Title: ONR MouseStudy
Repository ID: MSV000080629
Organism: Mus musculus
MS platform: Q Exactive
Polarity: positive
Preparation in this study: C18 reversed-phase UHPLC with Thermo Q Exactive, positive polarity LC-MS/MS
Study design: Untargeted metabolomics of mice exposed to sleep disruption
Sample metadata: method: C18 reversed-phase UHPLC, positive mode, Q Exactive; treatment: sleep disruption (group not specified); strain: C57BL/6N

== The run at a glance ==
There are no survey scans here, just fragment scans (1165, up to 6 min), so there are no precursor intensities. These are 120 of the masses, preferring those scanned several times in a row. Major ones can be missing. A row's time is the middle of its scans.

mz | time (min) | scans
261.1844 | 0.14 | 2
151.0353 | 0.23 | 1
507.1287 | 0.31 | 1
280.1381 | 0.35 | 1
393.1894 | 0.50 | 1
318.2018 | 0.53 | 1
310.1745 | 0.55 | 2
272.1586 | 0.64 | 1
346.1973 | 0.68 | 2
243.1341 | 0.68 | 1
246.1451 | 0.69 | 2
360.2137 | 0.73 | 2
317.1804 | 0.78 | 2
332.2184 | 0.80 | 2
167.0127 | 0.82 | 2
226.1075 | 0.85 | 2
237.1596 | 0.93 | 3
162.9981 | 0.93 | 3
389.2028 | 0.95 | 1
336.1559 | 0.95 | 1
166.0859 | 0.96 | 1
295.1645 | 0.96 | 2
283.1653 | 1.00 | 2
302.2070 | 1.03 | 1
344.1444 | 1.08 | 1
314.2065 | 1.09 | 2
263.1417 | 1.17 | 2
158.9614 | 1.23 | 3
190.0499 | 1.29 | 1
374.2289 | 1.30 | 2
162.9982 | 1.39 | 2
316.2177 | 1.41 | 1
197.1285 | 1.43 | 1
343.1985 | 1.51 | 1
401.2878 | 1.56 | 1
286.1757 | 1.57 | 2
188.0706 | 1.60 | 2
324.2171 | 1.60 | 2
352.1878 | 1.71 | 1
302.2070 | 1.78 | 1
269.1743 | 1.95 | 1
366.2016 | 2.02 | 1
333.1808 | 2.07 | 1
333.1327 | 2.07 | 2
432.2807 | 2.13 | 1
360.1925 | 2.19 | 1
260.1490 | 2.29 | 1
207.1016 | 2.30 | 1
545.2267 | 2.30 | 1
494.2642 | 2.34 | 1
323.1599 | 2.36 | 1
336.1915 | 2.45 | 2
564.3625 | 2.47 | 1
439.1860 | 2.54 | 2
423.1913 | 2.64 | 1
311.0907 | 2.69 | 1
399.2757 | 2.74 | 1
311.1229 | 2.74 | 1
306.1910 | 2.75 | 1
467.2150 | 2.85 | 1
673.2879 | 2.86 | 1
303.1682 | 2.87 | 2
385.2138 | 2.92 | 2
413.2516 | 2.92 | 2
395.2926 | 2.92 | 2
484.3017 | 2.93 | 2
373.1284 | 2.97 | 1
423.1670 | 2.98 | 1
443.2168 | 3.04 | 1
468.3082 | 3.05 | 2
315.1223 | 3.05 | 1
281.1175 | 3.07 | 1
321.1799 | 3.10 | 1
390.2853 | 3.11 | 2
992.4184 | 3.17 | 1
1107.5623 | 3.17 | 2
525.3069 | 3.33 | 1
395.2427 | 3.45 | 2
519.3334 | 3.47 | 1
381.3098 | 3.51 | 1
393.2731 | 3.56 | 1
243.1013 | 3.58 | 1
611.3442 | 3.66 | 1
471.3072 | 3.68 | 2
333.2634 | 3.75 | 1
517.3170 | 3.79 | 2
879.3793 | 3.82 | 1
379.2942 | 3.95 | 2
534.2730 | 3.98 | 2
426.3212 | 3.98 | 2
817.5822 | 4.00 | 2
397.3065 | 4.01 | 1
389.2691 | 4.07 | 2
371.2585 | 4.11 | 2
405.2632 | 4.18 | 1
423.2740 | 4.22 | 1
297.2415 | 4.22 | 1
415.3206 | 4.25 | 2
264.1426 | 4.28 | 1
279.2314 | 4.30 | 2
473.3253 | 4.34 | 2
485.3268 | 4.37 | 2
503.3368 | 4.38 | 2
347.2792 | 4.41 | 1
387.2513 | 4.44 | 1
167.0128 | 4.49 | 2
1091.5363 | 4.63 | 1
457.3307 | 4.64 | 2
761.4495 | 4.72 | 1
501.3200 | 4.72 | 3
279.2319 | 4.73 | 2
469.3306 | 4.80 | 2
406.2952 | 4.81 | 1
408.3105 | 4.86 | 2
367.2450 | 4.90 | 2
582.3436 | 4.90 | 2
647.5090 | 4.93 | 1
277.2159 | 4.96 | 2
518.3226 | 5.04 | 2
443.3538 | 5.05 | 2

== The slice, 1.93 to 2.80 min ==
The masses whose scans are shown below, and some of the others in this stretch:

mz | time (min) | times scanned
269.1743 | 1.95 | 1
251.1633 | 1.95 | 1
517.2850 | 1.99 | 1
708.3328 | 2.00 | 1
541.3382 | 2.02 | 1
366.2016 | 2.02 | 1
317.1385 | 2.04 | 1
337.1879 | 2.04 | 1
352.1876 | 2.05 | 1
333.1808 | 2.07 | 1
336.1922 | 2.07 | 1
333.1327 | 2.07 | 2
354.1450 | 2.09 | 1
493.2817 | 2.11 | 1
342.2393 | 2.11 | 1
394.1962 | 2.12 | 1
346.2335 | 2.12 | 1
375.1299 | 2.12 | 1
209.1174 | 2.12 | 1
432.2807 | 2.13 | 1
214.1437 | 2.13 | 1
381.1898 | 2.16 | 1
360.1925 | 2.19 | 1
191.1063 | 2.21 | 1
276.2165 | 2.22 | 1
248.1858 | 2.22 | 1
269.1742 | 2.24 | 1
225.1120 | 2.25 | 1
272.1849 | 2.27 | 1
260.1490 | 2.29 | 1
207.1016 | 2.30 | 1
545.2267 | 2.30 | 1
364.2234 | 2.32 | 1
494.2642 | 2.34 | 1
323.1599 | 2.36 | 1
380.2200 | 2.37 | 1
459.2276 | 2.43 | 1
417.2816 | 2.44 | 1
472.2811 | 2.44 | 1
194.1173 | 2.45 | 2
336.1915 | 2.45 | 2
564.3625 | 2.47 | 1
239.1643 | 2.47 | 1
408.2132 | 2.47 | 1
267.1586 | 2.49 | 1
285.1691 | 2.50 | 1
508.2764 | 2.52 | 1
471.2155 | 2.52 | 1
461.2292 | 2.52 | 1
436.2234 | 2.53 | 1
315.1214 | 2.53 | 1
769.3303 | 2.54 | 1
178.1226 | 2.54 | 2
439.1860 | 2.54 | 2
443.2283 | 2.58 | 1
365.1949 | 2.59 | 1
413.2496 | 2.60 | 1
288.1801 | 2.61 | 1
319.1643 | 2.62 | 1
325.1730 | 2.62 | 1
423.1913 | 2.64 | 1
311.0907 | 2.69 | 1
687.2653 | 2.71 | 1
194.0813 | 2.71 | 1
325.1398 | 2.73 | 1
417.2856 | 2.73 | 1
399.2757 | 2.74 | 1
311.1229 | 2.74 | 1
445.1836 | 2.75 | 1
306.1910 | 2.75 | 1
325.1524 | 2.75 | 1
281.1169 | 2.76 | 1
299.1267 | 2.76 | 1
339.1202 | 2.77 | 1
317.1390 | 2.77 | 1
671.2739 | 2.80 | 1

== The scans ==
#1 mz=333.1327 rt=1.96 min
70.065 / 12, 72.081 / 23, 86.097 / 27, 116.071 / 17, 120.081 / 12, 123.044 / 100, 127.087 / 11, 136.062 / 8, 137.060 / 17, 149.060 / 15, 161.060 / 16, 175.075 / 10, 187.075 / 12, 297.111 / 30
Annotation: Precursor loses 2 H2O to 297.111, C6H10O4 to 187.075. Fragments with one fitting formula: 127.087 C6H11N2O+, 123.044 C7H7O2+, 120.081 C8H10N+, 116.071 C5H10NO2+, 86.097 C5H12N+, 72.081 C4H10N+, 70.065 C4H8N+. Often a marker: 86.097 (leucine or isoleucine immonium); isomers are possible.

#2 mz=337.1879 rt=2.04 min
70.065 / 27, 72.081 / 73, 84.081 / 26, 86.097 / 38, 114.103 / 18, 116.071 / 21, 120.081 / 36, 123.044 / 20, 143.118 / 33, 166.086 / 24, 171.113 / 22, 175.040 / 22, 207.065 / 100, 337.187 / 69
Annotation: [M+H]+ of C16H24N4O4; probably Sinapoylagmatine, COc1cc(C=CC(=O)NCCCCN=C(N)N)cc(OC)c1O or a near isomer. (p = 0.82). Class: Cinnamic acids and derivatives.
Peak assignments:
70.065: C4H8N+
72.081: C4H10N+
84.081: C5H10N+
86.097: C5H12N+
114.103: C5H12N3+
116.071: C5H10NO2+
120.081: C8H10N+
123.044: C7H7O2+
143.118: C7H15N2O+
166.086: C9H12NO2+
171.113: C8H15N2O2+
175.040: C10H7O3+
207.065: C11H11O4+
337.187: C16H25N4O4+ (precursor)
Possible structures for C16H24N4O4 [M+H]+ (probability):
Sinapoylagmatine, COc1cc(C=CC(=O)NCCCCN=C(N)N)cc(OC)c1O (0.30)
not listed (0.70)

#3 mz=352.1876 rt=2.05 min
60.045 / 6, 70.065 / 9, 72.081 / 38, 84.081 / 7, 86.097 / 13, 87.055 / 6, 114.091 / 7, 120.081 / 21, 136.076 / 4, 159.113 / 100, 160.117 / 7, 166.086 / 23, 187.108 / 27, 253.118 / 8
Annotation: [M+H]+ of C17H25N3O5; a weak lead is Val-Ser-Phe, CC(C)C(N)C(=O)NC(CO)C(=O)NC(Cc1ccccc1)C(=O)O or something close to it. (p = 0.69). Class: Polypeptides.
Peak assignments:
60.045: C2H6NO+
70.065: C4H8N+
72.081: C4H10N+
84.081: C5H10N+
86.097: C5H12N+
87.055: C3H7N2O+
114.091: C6H12NO+
120.081: C8H10N+
136.076: C8H10NO+
159.113: C7H15N2O2+
166.086: C9H12NO2+
187.108: C8H15N2O3+
253.118: C12H17N2O4+ loss of C5H9NO

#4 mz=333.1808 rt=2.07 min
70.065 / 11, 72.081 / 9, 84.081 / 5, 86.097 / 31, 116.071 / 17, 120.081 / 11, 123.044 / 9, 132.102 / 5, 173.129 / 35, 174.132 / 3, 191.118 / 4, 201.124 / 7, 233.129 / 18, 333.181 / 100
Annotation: Tentative composition C18H25N2O4+. (p = 0.54).
Peak assignments:
70.065: C4H8N+
72.081: C4H10N+
84.081: C5H10N+
86.097: C5H12N+
116.071: C5H10NO2+
120.081: C8H10N+
123.044: C7H7O2+
132.102: C6H14NO2+
173.129: C8H17N2O2+
191.118: C11H15N2O+
201.124: C9H17N2O3+
233.129: C13H17N2O2+
333.181: C18H25N2O4+ (precursor)

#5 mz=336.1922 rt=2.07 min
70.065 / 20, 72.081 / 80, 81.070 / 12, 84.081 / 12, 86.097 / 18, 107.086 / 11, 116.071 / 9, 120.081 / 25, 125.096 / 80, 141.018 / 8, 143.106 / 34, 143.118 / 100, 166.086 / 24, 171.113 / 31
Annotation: [M+H]+ of C17H25N3O4; a weak lead is Ala-Val-Phe, CC(N)C(=O)NC(C(=O)NC(Cc1ccccc1)C(=O)O)C(C)C or something close to it. (p = 0.52). Class: Polypeptides.
Peak assignments:
70.065: C4H8N+
72.081: C4H10N+
81.070: C6H9+
84.081: C5H10N+
86.097: C5H12N+
107.086: C8H11+
116.071: C5H10NO2+
120.081: C8H10N+
125.096: C8H13O+
141.018: C6H5O4+
143.106: C8H15O2+
143.118: C7H15N2O+
166.086: C9H12NO2+
171.113: C8H15N2O2+

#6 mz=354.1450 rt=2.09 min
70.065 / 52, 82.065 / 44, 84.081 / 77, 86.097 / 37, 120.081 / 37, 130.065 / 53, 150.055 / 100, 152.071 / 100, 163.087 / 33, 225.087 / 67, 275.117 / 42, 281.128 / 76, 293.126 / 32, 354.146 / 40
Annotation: [M+H]+ of C19H19N3O4; best candidate, uncertain: Cc1ncc(CO)c(C2NC(C(=O)O)Cc3c2[nH]c2ccccc32)c1O. (p = 0.53).
Peak assignments:
70.065: C4H8N+
82.065: C5H8N+
84.081: C5H10N+
86.097: C5H12N+
120.081: C8H10N+
130.065: C9H8N+
150.055: C8H8NO2+
152.071: C8H10NO2+
163.087: C9H11N2O+
225.087: C10H13N2O4+
275.117: C18H15N2O+ loss of CH5NO3
281.128: C17H17N2O2+ loss of C2H3NO2
354.146: C19H20N3O4+ (precursor)
Possible structures for C19H19N3O4 [M+H]+ (probability):
Cc1ncc(CO)c(C2NC(C(=O)O)Cc3c2[nH]c2ccccc32)c1O (0.53)
not listed (0.47)

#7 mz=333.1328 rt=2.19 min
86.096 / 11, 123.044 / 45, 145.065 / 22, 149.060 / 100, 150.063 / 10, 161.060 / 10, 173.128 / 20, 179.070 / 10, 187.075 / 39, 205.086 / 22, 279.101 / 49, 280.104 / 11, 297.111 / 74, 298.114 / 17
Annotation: Precursor loses 2 H2O to 297.111, 3 H2O to 279.101, C6H10O4 to 187.075. Fragments with one fitting formula: 173.128 C8H17N2O2+, 123.044 C7H7O2+, 86.096 C5H12N+.

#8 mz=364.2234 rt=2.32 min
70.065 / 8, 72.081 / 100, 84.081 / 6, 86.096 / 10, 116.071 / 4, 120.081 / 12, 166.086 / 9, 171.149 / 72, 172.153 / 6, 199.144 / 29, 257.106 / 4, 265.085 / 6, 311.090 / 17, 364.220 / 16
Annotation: C19H30N3O4+; most likely C19H29N3O4 as [M+H]+. No structure assigned. (p = 0.97). Class: Polypeptides.
Peak assignments:
70.065: C4H8N+
72.081: C4H10N+
84.081: C5H10N+
86.096: C5H12N+
116.071: C5H10NO2+
120.081: C8H10N+
166.086: C9H12NO2+
171.149: C9H19N2O+
199.144: C10H19N2O2+
364.220: C19H30N3O4+ (precursor)
Possible structures for C19H29N3O4 [M+H]+ (probability):
Val-Val-Phe, CC(C)C(N)C(=O)NC(C(=O)NC(Cc1ccccc1)C(=O)O)C(C)C (0.44)
not listed (0.56)

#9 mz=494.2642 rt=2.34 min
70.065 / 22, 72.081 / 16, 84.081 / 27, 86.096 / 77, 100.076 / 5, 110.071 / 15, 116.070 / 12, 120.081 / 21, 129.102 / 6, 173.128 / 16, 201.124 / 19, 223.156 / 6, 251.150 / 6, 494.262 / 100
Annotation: Fragments with one fitting formula: 173.128 C8H17N2O2+, 129.102 C6H13N2O+, 120.081 C8H10N+, 116.070 C5H10NO2+, 110.071 C5H8N3+, 100.076 C5H10NO+, 86.096 C5H12N+, 84.081 C5H10N+, 72.081 C4H10N+, 70.065 C4H8N+. Often a marker: 120.081 (phenylalanine immonium), 110.071 (histidine immonium), 86.096 (leucine or isoleucine immonium); isomers are possible.

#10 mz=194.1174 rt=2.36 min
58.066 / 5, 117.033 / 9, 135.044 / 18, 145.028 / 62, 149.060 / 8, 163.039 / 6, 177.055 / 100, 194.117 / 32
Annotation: Tentative composition C11H16NO2+. Much of the strong signal is not assigned to this ion.

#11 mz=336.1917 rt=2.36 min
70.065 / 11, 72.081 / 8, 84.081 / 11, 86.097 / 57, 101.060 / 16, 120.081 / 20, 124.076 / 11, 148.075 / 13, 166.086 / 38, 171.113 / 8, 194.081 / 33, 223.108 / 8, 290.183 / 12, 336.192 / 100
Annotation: [M+H]+ of C17H25N3O4; a weak lead is Ile-Gly-Phe, CCC(C)C(N)C(=O)NCC(=O)NC(Cc1ccccc1)C(=O)O or something close to it. (p = 0.53). Class: Polypeptides. A better scan would help confirm this.
Peak assignments:
70.065: C4H8N+
72.081: C4H10N+
84.081: C5H10N+
86.097: C5H12N+
101.060: C5H9O2+
120.081: C8H10N+
124.076: C7H10NO+
148.075: C9H10NO+
166.086: C9H12NO2+
171.113: C8H15N2O2+
194.081: C10H12NO3+
223.108: C11H15N2O3+
336.192: C17H26N3O4+ (precursor)

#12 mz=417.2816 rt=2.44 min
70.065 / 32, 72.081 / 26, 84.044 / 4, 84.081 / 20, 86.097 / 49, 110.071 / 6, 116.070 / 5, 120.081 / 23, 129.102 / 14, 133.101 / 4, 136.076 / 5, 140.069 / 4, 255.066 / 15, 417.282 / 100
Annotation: Tentative formulas, best first: C18H37N6O5+ 0.29. Fragments with one fitting formula: 136.076 C8H10NO+, 133.101 C10H13+, 120.081 C8H10N+, 116.070 C5H10NO2+, 110.071 C5H8N3+, 86.097 C5H12N+, 84.081 C5H10N+, 84.044 C4H6NO+, 72.081 C4H10N+, 70.065 C4H8N+. Often a marker: 120.081 (phenylalanine immonium), 86.097 (leucine or isoleucine immonium), 84.081 (lysine or pipecolate immonium); isomers are possible.

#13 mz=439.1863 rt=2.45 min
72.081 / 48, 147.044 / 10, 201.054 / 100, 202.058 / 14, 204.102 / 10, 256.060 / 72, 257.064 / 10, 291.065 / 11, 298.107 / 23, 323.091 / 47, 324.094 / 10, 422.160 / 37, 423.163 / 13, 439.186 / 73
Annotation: Tentative composition C24H27N2O6+. (p = 0.88).
Peak assignments:
72.081: C4H10N+
147.044: C9H7O2+
201.054: C12H9O3+
204.102: C12H14NO2+
256.060: C14H10NO4+
291.065: C18H11O4+
298.107: C17H16NO4+
323.091: C19H15O5+
422.160: C24H24NO6+ loss of NH3
439.186: C24H27N2O6+ (precursor)

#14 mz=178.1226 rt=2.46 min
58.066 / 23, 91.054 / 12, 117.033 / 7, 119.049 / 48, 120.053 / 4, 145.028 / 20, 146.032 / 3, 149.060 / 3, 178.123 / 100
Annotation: C11H16NO+; most likely C11H16NO as [M]+. No structure assigned. A better scan would help confirm this. (p = 0.77).
Peak assignments:
58.066: C3H8N+
91.054: C7H7+ loss of C4H9NO
119.049: C8H7O+ loss of C3H9N
178.123: C11H16NO+ (precursor)
Possible structures for C11H16NO [M]+ (probability):
(3-formylphenyl)methyl-trimethylazanium, C[N+](C)(C)Cc1cccc(C=O)c1 (0.23)
trimethyl(phenacyl)azanium, C[N+](C)(C)CC(=O)c1ccccc1 (0.13)
(2-formylphenyl)methyl-trimethylazanium, C[N+](C)(C)Cc1ccccc1C=O (0.08)
(4-formylphenyl)methyl-trimethylazanium, C[N+](C)(C)Cc1ccc(C=O)cc1 (0.03)
not listed (0.53)

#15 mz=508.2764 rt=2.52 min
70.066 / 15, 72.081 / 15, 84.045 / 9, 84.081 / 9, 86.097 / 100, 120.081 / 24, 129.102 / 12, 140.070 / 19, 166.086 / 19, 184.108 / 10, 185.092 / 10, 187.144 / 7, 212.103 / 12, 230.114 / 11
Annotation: C24H38N5O7+; most likely C24H37N5O7 as [M+H]+. No structure assigned. (p = 0.99). Class: Polypeptides.
Peak assignments:
70.066: C4H8N+
72.081: C4H10N+
84.045: C4H6NO+
84.081: C5H10N+
86.097: C5H12N+
120.081: C8H10N+
129.102: C6H13N2O+
140.070: C7H10NO2+
166.086: C9H12NO2+
184.108: C8H14N3O2+
185.092: C8H13N2O3+
187.144: C9H19N2O2+
212.103: C9H14N3O3+
230.114: C9H16N3O4+
Possible structures for C24H37N5O7 [M+H]+ (probability):
CC(C)CC(NC(=O)C(NC(=O)C(N)CCC(N)=O)C(C)O)C(=O)NC(Cc1ccccc1)C(=O)O (in silico) (0.18)
not listed (0.82)

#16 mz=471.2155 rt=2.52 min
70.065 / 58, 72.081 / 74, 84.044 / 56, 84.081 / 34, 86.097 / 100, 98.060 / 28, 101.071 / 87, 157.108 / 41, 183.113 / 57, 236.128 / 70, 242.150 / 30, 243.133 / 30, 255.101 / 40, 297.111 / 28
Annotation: Fragments with one fitting formula: 157.108 C6H13N4O+, 101.071 C4H9N2O+, 86.097 C5H12N+, 84.081 C5H10N+, 84.044 C4H6NO+, 72.081 C4H10N+, 70.065 C4H8N+. Often a marker: 86.097 (leucine or isoleucine immonium), 84.081 (lysine or pipecolate immonium), 84.044 (glutamate or glutamine fragment); isomers are possible.

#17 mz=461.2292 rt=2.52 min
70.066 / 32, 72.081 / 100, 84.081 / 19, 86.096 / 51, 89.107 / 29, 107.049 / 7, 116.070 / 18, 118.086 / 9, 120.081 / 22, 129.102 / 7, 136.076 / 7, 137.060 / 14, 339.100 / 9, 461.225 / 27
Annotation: Tentative formulas, best first: C25H29N6O3+ 0.16; C24H33N2O7+ 0.11. Fragments with one fitting formula: 136.076 C8H10NO+, 120.081 C8H10N+, 118.086 C5H12NO2+, 116.070 C5H10NO2+, 107.049 C7H7O+, 89.107 C4H13N2+, 86.096 C5H12N+, 84.081 C5H10N+, 72.081 C4H10N+, 70.066 C4H8N+. Often a marker: 120.081 (phenylalanine immonium), 86.096 (leucine or isoleucine immonium), 84.081 (lysine or pipecolate immonium); isomers are possible.

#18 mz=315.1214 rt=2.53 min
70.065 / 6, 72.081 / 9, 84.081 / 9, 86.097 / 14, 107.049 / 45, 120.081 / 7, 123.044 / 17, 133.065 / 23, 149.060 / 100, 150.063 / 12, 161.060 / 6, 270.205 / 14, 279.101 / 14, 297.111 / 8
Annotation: Precursor loses 2 H2O to 279.101. Fragments with one fitting formula: 123.044 C7H7O2+, 120.081 C8H10N+, 107.049 C7H7O+, 86.097 C5H12N+, 84.081 C5H10N+, 72.081 C4H10N+, 70.065 C4H8N+.

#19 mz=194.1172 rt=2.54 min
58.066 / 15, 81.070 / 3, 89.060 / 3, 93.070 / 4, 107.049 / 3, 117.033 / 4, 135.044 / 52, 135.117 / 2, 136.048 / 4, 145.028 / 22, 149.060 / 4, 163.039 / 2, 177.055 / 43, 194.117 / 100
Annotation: Tentative composition C11H16NO2+. (p = 0.79).
Peak assignments:
58.066: C3H8N+
81.070: C6H9+
93.070: C7H9+
107.049: C7H7O+ loss of C4H9NO
117.033: C8H5O+
135.044: C8H7O2+ loss of C3H9N
135.117: C10H15+ loss of CHNO2
149.060: C9H9O2+ loss of C2H7N
194.117: C11H16NO2+ (precursor)
Possible structures for C11H16NO2 [M]+ (probability):
(4-carboxyphenyl)methyl-trimethylazanium, C[N+](C)(C)Cc1ccc(C(=O)O)cc1 (0.16)
not listed (0.84)

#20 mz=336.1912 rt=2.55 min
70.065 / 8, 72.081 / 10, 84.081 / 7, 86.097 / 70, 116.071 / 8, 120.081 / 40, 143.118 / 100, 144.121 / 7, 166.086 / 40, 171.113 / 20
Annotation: [M+H]+ of C17H25N3O4; a weak lead is Gly-Leu-Phe, CC(C)CC(NC(=O)CN)C(=O)NC(Cc1ccccc1)C(=O)O or something close to it. (p = 0.51).
Peak assignments:
70.065: C4H8N+
72.081: C4H10N+
84.081: C5H10N+
86.097: C5H12N+
116.071: C5H10NO2+
120.081: C8H10N+
143.118: C7H15N2O+
166.086: C9H12NO2+
171.113: C8H15N2O2+
Possible structures for C17H25N3O4 [M+H]+ (probability):
Gly-Leu-Phe, CC(C)CC(NC(=O)CN)C(=O)NC(Cc1ccccc1)C(=O)O (0.12)
Gly-Ile-Phe, CCC(C)C(NC(=O)CN)C(=O)NC(Cc1ccccc1)C(=O)O (0.04)
not listed (0.84)

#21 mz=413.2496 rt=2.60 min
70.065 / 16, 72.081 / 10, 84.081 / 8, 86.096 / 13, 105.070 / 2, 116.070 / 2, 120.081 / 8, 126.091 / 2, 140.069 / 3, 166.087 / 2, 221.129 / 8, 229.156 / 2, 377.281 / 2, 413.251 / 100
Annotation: Fragments with one fitting formula: 166.087 C9H12NO2+, 120.081 C8H10N+, 116.070 C5H10NO2+, 105.070 C8H9+, 86.096 C5H12N+, 84.081 C5H10N+, 72.081 C4H10N+, 70.065 C4H8N+. Often a marker: 120.081 (phenylalanine immonium), 86.096 (leucine or isoleucine immonium), 84.081 (lysine or pipecolate immonium); isomers are possible.

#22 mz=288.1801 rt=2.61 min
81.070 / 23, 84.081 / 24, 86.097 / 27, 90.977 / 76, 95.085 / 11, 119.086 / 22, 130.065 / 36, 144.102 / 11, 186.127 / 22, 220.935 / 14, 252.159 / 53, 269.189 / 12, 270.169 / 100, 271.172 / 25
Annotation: C14H26NO5+; most likely C14H25NO5 as [M+H]+. No structure assigned. (p = 0.88).
Peak assignments:
81.070: C6H9+
84.081: C5H10N+
86.097: C5H12N+
95.085: C7H11+
119.086: C9H11+
130.065: C9H8N+
144.102: C7H14NO2+
186.127: C13H16N+
252.159: C14H22NO3+ loss of 2 H2O
270.169: C14H24NO4+ loss of H2O
Possible structures for C14H25NO5 [M+H]+ (probability):
O=C(O)CCCCCCCC(=O)CCC(=O)NCCO (0.11)
not listed (0.89)

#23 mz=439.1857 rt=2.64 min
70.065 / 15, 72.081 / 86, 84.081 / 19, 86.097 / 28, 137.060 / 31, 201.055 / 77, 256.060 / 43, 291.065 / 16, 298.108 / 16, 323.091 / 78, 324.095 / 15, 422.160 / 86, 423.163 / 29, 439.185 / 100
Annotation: C24H27N2O6+; most likely C24H26N2O6 as [M+H]+. No structure assigned. (p = 0.83).
Peak assignments:
70.065: C4H8N+
72.081: C4H10N+
84.081: C5H10N+
86.097: C5H12N+
137.060: C8H9O2+
201.055: C12H9O3+
256.060: C14H10NO4+
291.065: C18H11O4+
298.108: C17H16NO4+
323.091: C19H15O5+
422.160: C24H24NO6+ loss of NH3
439.185: C24H27N2O6+ (precursor)

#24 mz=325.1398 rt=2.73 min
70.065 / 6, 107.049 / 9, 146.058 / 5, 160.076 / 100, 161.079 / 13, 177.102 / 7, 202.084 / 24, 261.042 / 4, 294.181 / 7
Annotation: Tentative formulas, best first: C15H21N2O6+ 0.26. Fragments with one fitting formula: 107.049 C7H7O+, 70.065 C4H8N+.

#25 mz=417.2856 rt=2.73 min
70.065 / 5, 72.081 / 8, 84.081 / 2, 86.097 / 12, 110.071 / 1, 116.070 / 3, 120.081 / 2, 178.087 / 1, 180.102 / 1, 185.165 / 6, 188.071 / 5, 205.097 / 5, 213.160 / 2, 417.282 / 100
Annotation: Tentative formulas, best first: C23H37N4O3+ 0.39. Fragments with one fitting formula: 120.081 C8H10N+, 116.070 C5H10NO2+, 110.071 C5H8N3+, 86.097 C5H12N+, 84.081 C5H10N+, 72.081 C4H10N+, 70.065 C4H8N+. Often a marker: 86.097 (leucine or isoleucine immonium), 84.081 (lysine or pipecolate immonium), 70.065 (proline immonium); isomers are possible.

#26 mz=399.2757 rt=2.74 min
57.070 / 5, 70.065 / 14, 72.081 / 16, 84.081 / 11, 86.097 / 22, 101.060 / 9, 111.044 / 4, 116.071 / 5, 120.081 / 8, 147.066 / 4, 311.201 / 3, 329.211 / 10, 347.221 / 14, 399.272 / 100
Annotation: Fragments with one fitting formula: 120.081 C8H10N+, 116.071 C5H10NO2+, 101.060 C5H9O2+, 86.097 C5H12N+, 84.081 C5H10N+, 72.081 C4H10N+, 70.065 C4H8N+, 57.070 C4H9+. Often a marker: 120.081 (phenylalanine immonium), 86.097 (leucine or isoleucine immonium), 84.081 (lysine or pipecolate immonium); isomers are possible.

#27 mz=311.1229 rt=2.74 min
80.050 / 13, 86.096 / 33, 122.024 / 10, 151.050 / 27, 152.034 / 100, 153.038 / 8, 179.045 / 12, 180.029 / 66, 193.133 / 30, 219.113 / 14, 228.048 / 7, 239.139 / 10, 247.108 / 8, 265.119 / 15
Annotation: C14H19N2O6+; most likely C14H18N2O6 as [M+H]+. No structure assigned. (p = 0.95). Class: Carboxylic acids and derivatives.
Peak assignments:
80.050: C5H6N+
86.096: C5H12N+
122.024: C6H4NO2+
151.050: C7H7N2O2+
152.034: C7H6NO3+
179.045: C8H7N2O3+
180.029: C8H6NO4+
193.133: C11H17N2O+
219.113: C12H15N2O2+ loss of C2H4O4
239.139: C12H19N2O3+ loss of C2O3
247.108: C13H15N2O3+ loss of CH2O2 + H2O
265.119: C13H17N2O4+ loss of CH2O2

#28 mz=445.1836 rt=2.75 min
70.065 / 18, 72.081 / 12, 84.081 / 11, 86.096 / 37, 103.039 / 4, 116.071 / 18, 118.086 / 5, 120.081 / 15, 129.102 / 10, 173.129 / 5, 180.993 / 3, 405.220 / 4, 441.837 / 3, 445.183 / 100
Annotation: Fragments with one fitting formula: 173.129 C8H17N2O2+, 120.081 C8H10N+, 118.086 C5H12NO2+, 116.071 C5H10NO2+, 103.039 C4H7O3+, 86.096 C5H12N+, 84.081 C5H10N+, 72.081 C4H10N+, 70.065 C4H8N+. Often a marker: 120.081 (phenylalanine immonium), 86.096 (leucine or isoleucine immonium), 84.081 (lysine or pipecolate immonium); isomers are possible.

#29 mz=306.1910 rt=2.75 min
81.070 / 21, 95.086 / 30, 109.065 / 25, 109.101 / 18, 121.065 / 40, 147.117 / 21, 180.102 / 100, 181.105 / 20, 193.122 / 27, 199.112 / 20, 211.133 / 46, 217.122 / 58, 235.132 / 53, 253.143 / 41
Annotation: C14H28NO6+; most likely C14H24O6 as [M+NH4]+. No structure assigned. (p = 0.95).
Peak assignments:
81.070: C6H9+
95.086: C7H11+
109.065: C7H9O+
109.101: C8H13+
121.065: C8H9O+
147.117: C11H15+
193.122: C12H17O2+
211.133: C12H19O3+
217.122: C14H17O2+
235.132: C14H19O3+
253.143: C14H21O4+ loss of 2 H2O + NH3
Possible structures for C14H24O6 [M+NH4]+ (probability):
3,10-dihydroxy-4,9-dimethyldodec-6-enedioic acid, CC(CC=CCC(C)C(O)CC(=O)O)C(O)CC(=O)O (0.29)
not listed (0.71)

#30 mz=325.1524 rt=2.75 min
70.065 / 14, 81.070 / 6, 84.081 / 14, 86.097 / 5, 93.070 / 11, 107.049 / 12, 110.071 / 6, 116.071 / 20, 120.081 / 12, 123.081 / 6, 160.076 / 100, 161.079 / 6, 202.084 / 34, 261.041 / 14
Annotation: Tentative composition C17H22N2NaO3+. Another ion of the same compound would help confirm this. (p = 0.90).
Peak assignments:
70.065: C4H8N+
81.070: C6H9+
84.081: C5H10N+
86.097: C5H12N+
93.070: C7H9+
107.049: C7H7O+
116.071: C5H10NO2+
120.081: C8H10N+
123.081: C8H11O+
160.076: C10H10NO+
202.084: C10H13NNaO2+

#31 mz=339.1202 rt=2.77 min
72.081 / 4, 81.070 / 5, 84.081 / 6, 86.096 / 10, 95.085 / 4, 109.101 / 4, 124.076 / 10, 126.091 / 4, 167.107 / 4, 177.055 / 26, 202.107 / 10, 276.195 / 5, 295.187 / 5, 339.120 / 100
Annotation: Fragments with one fitting formula: 126.091 C7H12NO+, 124.076 C7H10NO+, 109.101 C8H13+, 95.085 C7H11+, 86.096 C5H12N+, 84.081 C5H10N+, 81.070 C6H9+, 72.081 C4H10N+. Often a marker: 86.096 (leucine or isoleucine immonium), 84.081 (lysine or pipecolate immonium); isomers are possible.

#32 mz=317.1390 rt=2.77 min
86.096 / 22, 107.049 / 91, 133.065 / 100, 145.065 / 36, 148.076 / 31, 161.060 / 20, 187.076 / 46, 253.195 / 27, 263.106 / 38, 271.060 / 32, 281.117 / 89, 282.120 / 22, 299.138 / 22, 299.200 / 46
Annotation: Fragments with one fitting formula: 107.049 C7H7O+, 86.096 C5H12N+. Often a marker: 86.096 (leucine or isoleucine immonium); isomers are possible.

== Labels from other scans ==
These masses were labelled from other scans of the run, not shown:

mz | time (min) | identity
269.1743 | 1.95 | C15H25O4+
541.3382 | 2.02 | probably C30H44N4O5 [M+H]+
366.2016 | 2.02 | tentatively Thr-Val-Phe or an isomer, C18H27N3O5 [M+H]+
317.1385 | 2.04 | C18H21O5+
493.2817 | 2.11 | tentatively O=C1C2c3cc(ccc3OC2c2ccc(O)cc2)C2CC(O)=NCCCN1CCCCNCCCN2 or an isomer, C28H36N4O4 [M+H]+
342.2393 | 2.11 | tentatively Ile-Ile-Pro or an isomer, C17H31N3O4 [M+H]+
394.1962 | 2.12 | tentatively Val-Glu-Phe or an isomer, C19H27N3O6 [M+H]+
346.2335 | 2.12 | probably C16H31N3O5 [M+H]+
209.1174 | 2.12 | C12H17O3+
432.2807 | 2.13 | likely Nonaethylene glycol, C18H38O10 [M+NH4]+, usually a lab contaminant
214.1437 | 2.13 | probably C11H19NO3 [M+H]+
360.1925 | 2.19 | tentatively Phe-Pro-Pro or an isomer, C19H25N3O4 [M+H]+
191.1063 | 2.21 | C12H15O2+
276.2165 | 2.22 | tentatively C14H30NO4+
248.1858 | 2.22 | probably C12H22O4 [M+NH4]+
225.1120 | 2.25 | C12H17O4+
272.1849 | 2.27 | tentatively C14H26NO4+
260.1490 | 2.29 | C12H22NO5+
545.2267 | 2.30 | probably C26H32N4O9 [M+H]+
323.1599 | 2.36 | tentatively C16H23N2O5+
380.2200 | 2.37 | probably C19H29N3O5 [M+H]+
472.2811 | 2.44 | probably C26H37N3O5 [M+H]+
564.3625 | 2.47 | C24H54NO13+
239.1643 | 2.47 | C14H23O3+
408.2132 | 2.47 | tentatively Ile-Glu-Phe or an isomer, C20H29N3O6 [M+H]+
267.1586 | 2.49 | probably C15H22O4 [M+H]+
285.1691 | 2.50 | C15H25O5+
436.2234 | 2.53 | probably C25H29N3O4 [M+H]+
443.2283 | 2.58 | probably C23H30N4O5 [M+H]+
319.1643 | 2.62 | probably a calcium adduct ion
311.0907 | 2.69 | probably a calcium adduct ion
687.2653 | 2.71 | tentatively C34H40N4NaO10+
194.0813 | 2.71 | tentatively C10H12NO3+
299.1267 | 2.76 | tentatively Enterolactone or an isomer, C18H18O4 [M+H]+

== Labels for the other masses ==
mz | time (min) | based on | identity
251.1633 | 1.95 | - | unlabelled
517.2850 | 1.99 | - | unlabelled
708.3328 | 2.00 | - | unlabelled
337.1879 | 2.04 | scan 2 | likely Sinapoylagmatine or an isomer, C16H24N4O4 [M+H]+
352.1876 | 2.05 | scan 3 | tentatively Val-Ser-Phe or an isomer, C17H25N3O5 [M+H]+
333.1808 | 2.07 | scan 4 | tentatively C18H25N2O4+
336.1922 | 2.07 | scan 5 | tentatively Ala-Val-Phe or an isomer, C17H25N3O4 [M+H]+
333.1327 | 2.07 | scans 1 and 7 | unlabelled
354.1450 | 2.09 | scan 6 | tentatively Cc1ncc(CO)c(C2NC(C(=O)O)Cc3c2[nH]c2ccccc32)c1O, C19H19N3O4 [M+H]+
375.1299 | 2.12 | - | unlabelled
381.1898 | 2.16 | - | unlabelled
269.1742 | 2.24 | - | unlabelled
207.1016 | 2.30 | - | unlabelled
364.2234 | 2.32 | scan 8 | probably C19H29N3O4 [M+H]+
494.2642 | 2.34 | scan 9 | unlabelled
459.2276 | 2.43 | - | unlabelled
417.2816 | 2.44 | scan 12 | unlabelled
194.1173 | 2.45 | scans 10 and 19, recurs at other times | tentatively C11H16NO2+ (the spectrum may be mixed) (perhaps background, or a peak's tail)
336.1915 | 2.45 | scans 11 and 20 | tentatively Ile-Gly-Phe or an isomer, C17H25N3O4 [M+H]+
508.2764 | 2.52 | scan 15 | probably C24H37N5O7 [M+H]+
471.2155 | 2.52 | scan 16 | unlabelled
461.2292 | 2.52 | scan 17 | unlabelled
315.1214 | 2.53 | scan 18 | unlabelled
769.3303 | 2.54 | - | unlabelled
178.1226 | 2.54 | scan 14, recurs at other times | probably C11H16NO [M]+ (perhaps background, or a peak's tail)
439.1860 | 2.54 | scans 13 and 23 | probably C24H26N2O6 [M+H]+
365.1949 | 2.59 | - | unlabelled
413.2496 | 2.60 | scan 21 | unlabelled
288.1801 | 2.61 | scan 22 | probably C14H25NO5 [M+H]+
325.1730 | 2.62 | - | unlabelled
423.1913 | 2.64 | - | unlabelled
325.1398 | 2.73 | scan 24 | unlabelled
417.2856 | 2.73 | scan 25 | unlabelled
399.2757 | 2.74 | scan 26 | unlabelled
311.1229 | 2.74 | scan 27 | probably C14H18N2O6 [M+H]+
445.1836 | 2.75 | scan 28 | unlabelled
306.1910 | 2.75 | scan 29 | probably C14H24O6 [M+NH4]+
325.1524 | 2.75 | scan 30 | tentatively C17H22N2NaO3+
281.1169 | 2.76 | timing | probably [M+H-H2O]+ of the molecule that gives 299.1267 (tentatively Enterolactone or an isomer)
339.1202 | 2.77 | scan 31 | unlabelled
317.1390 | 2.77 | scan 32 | unlabelled
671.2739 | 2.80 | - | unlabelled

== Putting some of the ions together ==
- At 2.76 min, 2 masses probably come from one molecule, tentatively Enterolactone or an isomer (C18H18O4): 299.1267 [M+H]+ and 281.1169 [M+H-H2O]+.